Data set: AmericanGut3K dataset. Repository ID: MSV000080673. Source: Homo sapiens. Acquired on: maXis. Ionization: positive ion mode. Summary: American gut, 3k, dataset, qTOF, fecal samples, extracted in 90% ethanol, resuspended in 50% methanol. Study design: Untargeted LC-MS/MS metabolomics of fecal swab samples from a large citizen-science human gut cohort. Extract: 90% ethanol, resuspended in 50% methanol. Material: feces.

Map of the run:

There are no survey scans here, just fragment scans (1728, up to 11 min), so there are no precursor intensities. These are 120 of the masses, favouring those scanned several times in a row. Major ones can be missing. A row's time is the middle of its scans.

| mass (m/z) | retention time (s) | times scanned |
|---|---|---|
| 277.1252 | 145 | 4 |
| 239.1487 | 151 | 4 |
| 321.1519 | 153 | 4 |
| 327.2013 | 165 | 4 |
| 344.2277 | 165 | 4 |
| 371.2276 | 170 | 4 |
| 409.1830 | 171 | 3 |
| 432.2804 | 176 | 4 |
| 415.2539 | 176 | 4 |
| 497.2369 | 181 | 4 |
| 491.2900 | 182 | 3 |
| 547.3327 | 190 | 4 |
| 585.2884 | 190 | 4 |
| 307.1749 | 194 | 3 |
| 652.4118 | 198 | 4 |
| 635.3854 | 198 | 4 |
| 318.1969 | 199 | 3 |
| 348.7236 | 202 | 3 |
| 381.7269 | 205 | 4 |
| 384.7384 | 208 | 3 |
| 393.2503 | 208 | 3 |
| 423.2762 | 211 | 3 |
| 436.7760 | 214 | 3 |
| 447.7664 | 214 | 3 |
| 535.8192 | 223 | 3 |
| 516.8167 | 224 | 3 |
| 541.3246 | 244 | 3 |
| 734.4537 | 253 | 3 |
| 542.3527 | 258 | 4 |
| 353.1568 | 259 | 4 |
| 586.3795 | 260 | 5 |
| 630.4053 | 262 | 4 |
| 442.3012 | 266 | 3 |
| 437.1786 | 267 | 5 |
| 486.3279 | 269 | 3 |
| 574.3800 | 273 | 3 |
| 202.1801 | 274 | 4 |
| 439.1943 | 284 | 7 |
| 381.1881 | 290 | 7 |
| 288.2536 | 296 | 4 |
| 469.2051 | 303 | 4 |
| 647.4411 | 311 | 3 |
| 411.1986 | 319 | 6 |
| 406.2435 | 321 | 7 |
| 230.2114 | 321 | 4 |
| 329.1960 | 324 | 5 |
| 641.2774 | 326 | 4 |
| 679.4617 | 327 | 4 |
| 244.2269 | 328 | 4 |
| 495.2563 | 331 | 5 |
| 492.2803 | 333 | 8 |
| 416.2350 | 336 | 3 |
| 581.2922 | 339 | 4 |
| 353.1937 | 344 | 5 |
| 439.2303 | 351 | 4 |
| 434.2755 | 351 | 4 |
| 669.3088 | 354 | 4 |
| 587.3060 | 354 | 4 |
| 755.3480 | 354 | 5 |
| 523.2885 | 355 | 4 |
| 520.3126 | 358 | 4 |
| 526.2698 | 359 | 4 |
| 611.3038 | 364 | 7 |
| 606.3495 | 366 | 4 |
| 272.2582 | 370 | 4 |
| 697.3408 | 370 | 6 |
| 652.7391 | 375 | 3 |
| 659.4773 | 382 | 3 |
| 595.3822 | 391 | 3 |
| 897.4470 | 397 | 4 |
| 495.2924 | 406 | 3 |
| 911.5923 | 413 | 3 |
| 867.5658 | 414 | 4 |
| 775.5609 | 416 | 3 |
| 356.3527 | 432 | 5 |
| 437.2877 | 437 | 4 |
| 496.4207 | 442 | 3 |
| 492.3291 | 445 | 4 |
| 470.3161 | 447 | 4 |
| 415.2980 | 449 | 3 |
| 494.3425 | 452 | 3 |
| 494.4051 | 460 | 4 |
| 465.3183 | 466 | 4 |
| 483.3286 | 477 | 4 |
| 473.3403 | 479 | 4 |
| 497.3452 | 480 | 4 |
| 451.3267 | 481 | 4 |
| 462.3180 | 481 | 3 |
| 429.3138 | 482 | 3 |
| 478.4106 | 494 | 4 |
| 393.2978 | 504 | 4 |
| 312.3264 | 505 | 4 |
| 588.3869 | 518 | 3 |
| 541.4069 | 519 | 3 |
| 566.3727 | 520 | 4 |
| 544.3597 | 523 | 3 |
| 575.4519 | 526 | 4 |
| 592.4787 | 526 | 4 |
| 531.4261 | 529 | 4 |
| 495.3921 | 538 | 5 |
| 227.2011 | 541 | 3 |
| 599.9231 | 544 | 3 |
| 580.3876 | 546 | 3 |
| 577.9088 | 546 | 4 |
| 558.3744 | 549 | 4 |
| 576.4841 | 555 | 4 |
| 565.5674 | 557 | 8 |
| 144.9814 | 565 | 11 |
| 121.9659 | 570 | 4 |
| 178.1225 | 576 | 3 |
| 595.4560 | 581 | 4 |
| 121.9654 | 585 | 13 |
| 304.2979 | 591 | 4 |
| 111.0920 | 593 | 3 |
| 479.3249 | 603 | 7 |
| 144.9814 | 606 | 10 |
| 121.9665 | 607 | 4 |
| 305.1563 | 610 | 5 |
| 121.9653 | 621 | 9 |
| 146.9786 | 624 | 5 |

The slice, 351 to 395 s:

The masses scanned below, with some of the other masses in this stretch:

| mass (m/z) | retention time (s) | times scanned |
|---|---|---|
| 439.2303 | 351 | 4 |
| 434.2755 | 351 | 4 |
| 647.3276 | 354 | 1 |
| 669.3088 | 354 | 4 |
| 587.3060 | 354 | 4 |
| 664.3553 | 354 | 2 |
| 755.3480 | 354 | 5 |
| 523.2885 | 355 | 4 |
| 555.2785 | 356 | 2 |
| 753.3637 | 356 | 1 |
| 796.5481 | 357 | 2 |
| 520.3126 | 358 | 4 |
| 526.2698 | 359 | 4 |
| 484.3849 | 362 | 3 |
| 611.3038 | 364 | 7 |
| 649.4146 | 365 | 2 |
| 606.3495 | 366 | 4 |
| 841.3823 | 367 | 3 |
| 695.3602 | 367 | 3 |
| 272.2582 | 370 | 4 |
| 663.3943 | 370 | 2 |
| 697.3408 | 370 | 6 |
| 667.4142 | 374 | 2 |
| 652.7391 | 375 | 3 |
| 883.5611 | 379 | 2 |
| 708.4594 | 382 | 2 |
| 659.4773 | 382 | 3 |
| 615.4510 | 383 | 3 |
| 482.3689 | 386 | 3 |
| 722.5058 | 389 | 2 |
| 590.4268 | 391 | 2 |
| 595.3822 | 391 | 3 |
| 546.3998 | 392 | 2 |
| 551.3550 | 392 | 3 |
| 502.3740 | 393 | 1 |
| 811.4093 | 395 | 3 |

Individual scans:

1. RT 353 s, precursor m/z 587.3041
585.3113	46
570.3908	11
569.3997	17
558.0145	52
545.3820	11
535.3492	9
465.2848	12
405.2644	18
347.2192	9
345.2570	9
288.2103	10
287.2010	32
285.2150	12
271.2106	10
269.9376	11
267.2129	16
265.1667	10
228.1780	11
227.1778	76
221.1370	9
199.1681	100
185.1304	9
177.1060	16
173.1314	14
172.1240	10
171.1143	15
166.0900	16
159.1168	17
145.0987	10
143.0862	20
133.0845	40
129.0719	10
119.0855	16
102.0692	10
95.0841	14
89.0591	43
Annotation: Ion formula probably C29H47O12+. A better scan would help confirm this. (p = 0.61).
Peaks: 465.2848 = C26H41O7+; 405.2644 = C24H37O5+; 347.2192 = C21H31O4+; 345.2570 = C26H33+; 287.2010 = C19H27O2+; 227.1778 = C17H23+; 221.1370 = C10H21O5+; 199.1681 = C12H23O2+; 173.1314 = C13H17+; 172.1240 = C13H16+•; 159.1168 = C12H15+; 143.0862 = C11H11+; 119.0855 = C9H11+; 89.0591 = C4H9O2+

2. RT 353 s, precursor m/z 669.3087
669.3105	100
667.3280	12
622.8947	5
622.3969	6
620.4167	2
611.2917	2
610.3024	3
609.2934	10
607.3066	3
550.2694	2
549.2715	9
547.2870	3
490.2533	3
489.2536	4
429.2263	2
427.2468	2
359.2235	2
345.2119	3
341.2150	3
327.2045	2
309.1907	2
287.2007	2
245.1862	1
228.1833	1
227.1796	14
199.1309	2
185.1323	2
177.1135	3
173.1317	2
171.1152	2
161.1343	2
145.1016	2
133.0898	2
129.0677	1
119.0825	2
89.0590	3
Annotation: Ion formula probably C31H50NaO14+. A better scan would help confirm this. (p = 0.81).
Peaks: 669.3105 = precursor; 607.3066 = C30H48NaO11+; 549.2715 = C29H41O10+; 490.2533 = C25H39NaO8+•; 489.2536 = C20H41O13+; 429.2263 = C23H34NaO6+; 427.2468 = C24H36NaO5+; 341.2150 = C15H33O8+; 309.1907 = C14H29O7+; 287.2007 = C19H27O2+; 245.1862 = C15H26NaO+; 227.1796 = C17H23+; 199.1309 = C9H20NaO3+; 185.1323 = C14H17+; 173.1317 = C13H17+; 145.1016 = C11H13+; 89.0590 = C4H9O2+

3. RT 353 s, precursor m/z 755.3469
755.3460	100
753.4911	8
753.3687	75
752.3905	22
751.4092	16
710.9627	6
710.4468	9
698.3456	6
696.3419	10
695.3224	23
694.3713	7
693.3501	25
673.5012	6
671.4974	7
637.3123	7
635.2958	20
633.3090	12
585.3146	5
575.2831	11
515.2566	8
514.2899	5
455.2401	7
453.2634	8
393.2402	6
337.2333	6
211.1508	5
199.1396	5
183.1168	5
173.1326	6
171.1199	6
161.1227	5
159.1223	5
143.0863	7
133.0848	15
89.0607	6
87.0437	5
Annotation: Ion formula probably C35H56NaO16+. Another ion of the same compound would help confirm this.

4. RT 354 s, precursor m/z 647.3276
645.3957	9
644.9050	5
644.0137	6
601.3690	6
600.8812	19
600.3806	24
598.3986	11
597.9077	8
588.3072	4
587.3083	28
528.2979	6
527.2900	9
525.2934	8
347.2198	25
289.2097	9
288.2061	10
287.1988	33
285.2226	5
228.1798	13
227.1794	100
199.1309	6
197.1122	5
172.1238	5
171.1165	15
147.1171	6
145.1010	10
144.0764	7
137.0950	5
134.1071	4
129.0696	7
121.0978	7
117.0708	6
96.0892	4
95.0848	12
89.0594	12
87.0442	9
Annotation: Ion formula probably C31H51O14+. Another ion of the same compound would help confirm this. (p = 0.64).
Peaks: 587.3083 = C29H47O12+; 347.2198 = C21H31O4+; 287.1988 = C19H27O2+; 227.1794 = C17H23+; 171.1165 = C13H15+; 147.1171 = C11H15+; 145.1010 = C11H13+; 137.0950 = C9H13O+; 129.0696 = C10H9+; 95.0848 = C7H11+; 89.0594 = C4H9O2+; 87.0442 = C4H7O2+

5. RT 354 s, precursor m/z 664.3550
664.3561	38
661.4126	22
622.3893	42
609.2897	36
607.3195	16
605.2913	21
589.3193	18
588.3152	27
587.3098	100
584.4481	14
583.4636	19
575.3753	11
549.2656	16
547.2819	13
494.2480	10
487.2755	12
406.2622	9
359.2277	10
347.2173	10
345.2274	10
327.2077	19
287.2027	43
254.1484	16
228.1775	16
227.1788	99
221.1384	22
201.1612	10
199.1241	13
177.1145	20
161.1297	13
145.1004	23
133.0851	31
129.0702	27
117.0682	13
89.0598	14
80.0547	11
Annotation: Ion formula probably C31H54NO14+. Another ion of the same compound would help confirm this. (p = 0.72).
Peaks: 664.3561 = precursor; 607.3195 = C28H49NO13+•; 589.3193 = C29H49O12+; 549.2656 = C29H41O10+; 487.2755 = C21H43O12+; 345.2274 = C18H33O6+; 227.1788 = C17H23+; 221.1384 = C10H21O5+; 145.1004 = C11H13+; 129.0702 = C10H9+; 89.0598 = C4H9O2+

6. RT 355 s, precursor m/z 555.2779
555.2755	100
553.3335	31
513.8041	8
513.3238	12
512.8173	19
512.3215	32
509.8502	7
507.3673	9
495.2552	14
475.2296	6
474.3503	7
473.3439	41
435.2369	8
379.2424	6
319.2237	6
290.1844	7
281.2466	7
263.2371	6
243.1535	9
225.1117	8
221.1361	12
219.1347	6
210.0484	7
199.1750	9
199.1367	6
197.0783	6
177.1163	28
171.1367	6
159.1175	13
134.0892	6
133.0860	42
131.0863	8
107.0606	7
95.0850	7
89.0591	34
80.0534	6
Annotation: Ion formula probably C26H44NaO11+. A better scan would help confirm this.

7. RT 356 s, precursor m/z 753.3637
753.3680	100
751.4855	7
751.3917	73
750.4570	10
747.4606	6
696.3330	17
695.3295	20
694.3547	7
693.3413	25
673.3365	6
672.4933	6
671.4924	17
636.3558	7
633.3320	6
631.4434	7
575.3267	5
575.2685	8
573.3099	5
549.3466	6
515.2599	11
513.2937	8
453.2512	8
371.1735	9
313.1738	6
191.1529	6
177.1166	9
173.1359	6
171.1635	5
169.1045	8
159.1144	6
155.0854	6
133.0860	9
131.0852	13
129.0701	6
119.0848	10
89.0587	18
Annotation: Ion formula probably C36H58NaO15+. A better scan would help confirm this.

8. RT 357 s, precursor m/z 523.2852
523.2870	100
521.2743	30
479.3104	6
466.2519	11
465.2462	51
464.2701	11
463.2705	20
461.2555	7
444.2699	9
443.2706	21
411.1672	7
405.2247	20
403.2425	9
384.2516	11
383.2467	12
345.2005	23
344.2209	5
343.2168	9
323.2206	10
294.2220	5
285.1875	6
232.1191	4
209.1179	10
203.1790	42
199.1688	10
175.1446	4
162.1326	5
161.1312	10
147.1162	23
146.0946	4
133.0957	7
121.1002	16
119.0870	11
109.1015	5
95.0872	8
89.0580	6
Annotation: Ion formula probably C26H44NaO9+. A better scan would help confirm this.

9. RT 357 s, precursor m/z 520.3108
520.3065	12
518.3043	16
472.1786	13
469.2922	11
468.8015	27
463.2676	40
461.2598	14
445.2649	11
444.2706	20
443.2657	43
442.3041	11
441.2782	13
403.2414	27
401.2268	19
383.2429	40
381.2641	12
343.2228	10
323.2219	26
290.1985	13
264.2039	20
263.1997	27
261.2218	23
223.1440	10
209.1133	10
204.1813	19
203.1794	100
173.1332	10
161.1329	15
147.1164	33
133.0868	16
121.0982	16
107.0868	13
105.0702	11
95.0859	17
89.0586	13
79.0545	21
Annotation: Ion formula probably C25H46NO10+. (p = 0.57).
Peaks: 520.3065 = precursor; 461.2598 = C22H39NO9+•; 445.2649 = C22H39NO8+•; 443.2657 = C23H39O8+; 383.2429 = C21H35O6+; 381.2641 = C22H37O5+; 323.2219 = C19H31O4+; 263.1997 = C17H27O2+; 261.2218 = C18H29O+; 203.1794 = C15H23+; 173.1332 = C13H17+; 161.1329 = C12H17+; 147.1164 = C11H15+; 105.0702 = C8H9+; 95.0859 = C7H11+; 89.0586 = C4H9O2+; 79.0545 = C6H7+

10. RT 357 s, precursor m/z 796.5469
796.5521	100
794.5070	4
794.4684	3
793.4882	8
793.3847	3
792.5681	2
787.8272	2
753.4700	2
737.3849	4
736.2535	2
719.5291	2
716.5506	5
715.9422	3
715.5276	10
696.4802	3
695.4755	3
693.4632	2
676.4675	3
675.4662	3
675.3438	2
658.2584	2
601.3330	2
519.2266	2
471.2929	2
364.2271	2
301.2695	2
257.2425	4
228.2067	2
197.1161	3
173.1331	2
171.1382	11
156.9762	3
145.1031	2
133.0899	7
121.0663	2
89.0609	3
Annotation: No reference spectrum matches. No confident formula. Small ions: 173.1331 C13H17+, 171.1382 C10H19O2+.

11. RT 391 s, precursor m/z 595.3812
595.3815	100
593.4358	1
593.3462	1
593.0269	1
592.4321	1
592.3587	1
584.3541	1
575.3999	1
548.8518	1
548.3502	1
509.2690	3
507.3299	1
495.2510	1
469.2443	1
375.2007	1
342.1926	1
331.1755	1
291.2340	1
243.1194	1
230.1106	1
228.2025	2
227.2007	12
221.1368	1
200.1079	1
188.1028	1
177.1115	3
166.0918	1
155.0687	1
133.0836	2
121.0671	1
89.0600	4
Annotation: [M+Na]+ of C31H56O9; best candidate, uncertain: CCCCCCCCCc1ccc(OCCOCCOCCOCCOCCOCCOCCOCCO)cc1. Another ion of the same compound would help confirm this. (p = 0.64).
Peaks: 595.3815 = precursor; 509.2690 = C25H42NaO9+; 375.2007 = C18H31O8+; 331.1755 = C16H27O7+; 243.1194 = C10H20NaO5+; 227.2007 = C14H27O2+

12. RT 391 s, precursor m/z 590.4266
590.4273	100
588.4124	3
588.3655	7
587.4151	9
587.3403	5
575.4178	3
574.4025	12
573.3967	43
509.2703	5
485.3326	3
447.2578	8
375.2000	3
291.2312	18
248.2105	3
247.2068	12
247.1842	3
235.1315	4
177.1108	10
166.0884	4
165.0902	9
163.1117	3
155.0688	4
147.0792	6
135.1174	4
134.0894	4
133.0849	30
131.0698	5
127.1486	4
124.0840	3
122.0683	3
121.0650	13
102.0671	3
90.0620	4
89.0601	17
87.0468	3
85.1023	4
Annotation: Comes out with scan 11, and the two masses fit one molecule, C31H56O9, as [M+Na]+ there and [M+NH4]+ here. That would make the ion C31H60NO9+.
Structure candidates for C31H56O9 [M+NH4]+, most likely first: CCCCCCC(C)(C)c1ccc(OCCOCCOCCOCCOCCOCCOCCOCCO)cc1 (19%); CCCCCCCCCc1ccc(OCCOCCOCCOCCOCCOCCOCCOCCO)cc1 (18%); other (63%)
Peaks: 590.4273 = precursor; 573.3967 = C31H57O9+; 447.2578 = C22H39O9+; 375.2000 = C18H31O8+; 291.2312 = C19H31O2+; 235.1315 = C14H19O3+; 165.0902 = C10H13O2+; 163.1117 = C11H15O+; 147.0792 = C10H11O+; 135.1174 = C10H15+; 131.0698 = C6H11O3+; 127.1486 = C9H19+; 121.0650 = C8H9O+

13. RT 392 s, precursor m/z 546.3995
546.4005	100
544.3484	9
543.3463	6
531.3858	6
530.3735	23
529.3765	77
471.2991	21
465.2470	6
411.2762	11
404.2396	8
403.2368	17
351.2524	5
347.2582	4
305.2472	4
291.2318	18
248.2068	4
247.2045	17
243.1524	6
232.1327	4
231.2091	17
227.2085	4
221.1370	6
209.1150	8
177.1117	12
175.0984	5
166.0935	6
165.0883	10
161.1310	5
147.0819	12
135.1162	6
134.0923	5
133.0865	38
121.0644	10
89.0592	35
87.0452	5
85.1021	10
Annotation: Composition C29H56NO8+; not identified further. A better scan would help confirm this.

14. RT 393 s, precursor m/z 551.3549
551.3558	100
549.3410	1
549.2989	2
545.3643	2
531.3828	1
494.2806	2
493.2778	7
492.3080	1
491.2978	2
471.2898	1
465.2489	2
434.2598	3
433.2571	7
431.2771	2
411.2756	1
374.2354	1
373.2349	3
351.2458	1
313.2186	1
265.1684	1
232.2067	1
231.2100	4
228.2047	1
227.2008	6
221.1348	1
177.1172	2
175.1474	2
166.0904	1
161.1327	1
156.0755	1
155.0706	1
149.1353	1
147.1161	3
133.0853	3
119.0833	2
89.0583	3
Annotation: Ion formula probably C29H52NaO8+. Another ion of the same compound would help confirm this. (p = 0.53).
Peaks: 551.3558 = precursor; 493.2778 = C25H42NaO8+; 491.2978 = C26H44NaO7+; 471.2898 = C23H44NaO8+; 433.2571 = C23H38NaO6+; 411.2756 = C23H39O6+; 373.2349 = C21H34NaO4+; 231.2100 = C17H27+; 227.2008 = C14H27O2+; 175.1474 = C13H19+; 161.1327 = C12H17+; 155.0706 = C8H11O3+; 147.1161 = C11H15+

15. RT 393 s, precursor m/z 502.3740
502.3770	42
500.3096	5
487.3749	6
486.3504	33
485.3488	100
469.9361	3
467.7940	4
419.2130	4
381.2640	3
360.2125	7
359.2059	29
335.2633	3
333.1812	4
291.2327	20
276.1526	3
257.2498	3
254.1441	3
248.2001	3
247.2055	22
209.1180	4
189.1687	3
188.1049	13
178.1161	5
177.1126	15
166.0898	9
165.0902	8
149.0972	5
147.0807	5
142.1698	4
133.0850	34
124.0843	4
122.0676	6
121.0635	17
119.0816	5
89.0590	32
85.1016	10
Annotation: Ion C27H52NO7+, likely [M+NH4]+ of C27H48O7; structure open. (p = 0.85).
Structure candidates for C27H48O7 [M+NH4]+, most likely first: CCCCCCC(C)(C)c1ccc(OCCOCCOCCOCCOCCOCCO)cc1 (13%); CCCCCCCCCc1ccc(OCCOCCOCCOCCOCCOCCO)cc1 (12%); other (75%)
Peaks: 502.3770 = precursor; 485.3488 = C27H49O7+; 359.2059 = C18H31O7+; 247.2055 = C17H27O+; 165.0902 = C10H13O2+; 147.0807 = C10H11O+; 121.0635 = C8H9O+; 85.1016 = C6H13+

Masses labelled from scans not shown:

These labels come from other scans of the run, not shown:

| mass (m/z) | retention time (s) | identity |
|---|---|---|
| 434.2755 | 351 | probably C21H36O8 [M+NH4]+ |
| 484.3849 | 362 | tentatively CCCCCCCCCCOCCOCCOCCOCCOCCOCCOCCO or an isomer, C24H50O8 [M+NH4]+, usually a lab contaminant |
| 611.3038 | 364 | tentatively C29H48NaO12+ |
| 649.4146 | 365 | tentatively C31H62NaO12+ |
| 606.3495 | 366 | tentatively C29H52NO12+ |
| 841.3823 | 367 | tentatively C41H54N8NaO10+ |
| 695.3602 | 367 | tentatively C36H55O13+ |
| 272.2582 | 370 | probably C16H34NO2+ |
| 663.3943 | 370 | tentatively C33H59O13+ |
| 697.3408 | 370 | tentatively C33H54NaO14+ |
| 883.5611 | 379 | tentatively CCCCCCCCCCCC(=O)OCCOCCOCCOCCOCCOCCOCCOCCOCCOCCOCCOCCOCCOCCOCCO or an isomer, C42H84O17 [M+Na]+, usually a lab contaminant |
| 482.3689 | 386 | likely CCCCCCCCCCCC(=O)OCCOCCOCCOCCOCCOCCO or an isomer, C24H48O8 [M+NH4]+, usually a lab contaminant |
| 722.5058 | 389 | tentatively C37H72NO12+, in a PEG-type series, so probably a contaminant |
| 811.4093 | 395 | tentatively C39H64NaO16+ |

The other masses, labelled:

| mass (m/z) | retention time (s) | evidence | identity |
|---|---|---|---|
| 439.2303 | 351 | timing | probably [M+Na]+ of the molecule that gives 434.2755 (C21H36O8) |
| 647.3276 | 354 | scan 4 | tentatively C31H51O14+ |
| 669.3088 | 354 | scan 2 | tentatively C31H50NaO14+ |
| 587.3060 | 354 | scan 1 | tentatively C29H47O12+ |
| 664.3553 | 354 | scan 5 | tentatively C31H54NO14+ |
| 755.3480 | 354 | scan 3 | tentatively C35H56NaO16+ |
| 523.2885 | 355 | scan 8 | tentatively C26H44NaO9+ |
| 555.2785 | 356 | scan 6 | tentatively C26H44NaO11+ |
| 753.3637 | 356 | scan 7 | tentatively C36H58NaO15+ |
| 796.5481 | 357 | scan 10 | unknown |
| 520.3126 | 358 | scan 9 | tentatively C25H46NO10+ |
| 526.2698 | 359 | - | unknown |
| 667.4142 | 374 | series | probably an ethoxylated polymer, one of a series with steps of C2H4O |
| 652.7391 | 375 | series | probably an ethoxylated polymer, one of a series with steps of C2H4O |
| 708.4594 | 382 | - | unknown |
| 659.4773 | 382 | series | probably an ethoxylated polymer, one of a series with steps of C2H4O |
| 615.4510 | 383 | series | probably an ethoxylated polymer, one of a series with steps of C2H4O |
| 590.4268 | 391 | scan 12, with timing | probably [M+NH4]+ of the molecule that gives 595.3822 (tentatively CCCCCCCCCc1ccc(OCCOCCOCCOCCOCCOCCOCCOCCO)cc1), usually a lab contaminant |
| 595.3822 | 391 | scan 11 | tentatively CCCCCCCCCc1ccc(OCCOCCOCCOCCOCCOCCOCCOCCO)cc1, C31H56O9 [M+Na]+, usually a lab contaminant |
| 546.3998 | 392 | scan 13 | probably C29H56NO8+, in a PEG-type series, so probably a contaminant |
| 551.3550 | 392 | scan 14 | tentatively C29H52NaO8+, in a PEG-type series, so probably a contaminant |
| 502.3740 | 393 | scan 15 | probably C27H48O7 [M+NH4]+, in a PEG-type series, so probably a contaminant |

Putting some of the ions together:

- At 351 s, 2 masses probably come from one molecule, C21H36O8: 434.2755 [M+NH4]+ and 439.2303 [M+Na]+.
- At 391 s, 2 masses probably come from one molecule, tentatively CCCCCCCCCc1ccc(OCCOCCOCCOCCOCCOCCOCCOCCO)cc1 (C31H56O9), usually a lab contaminant: 595.3822 [M+Na]+ and 590.4268 [M+NH4]+.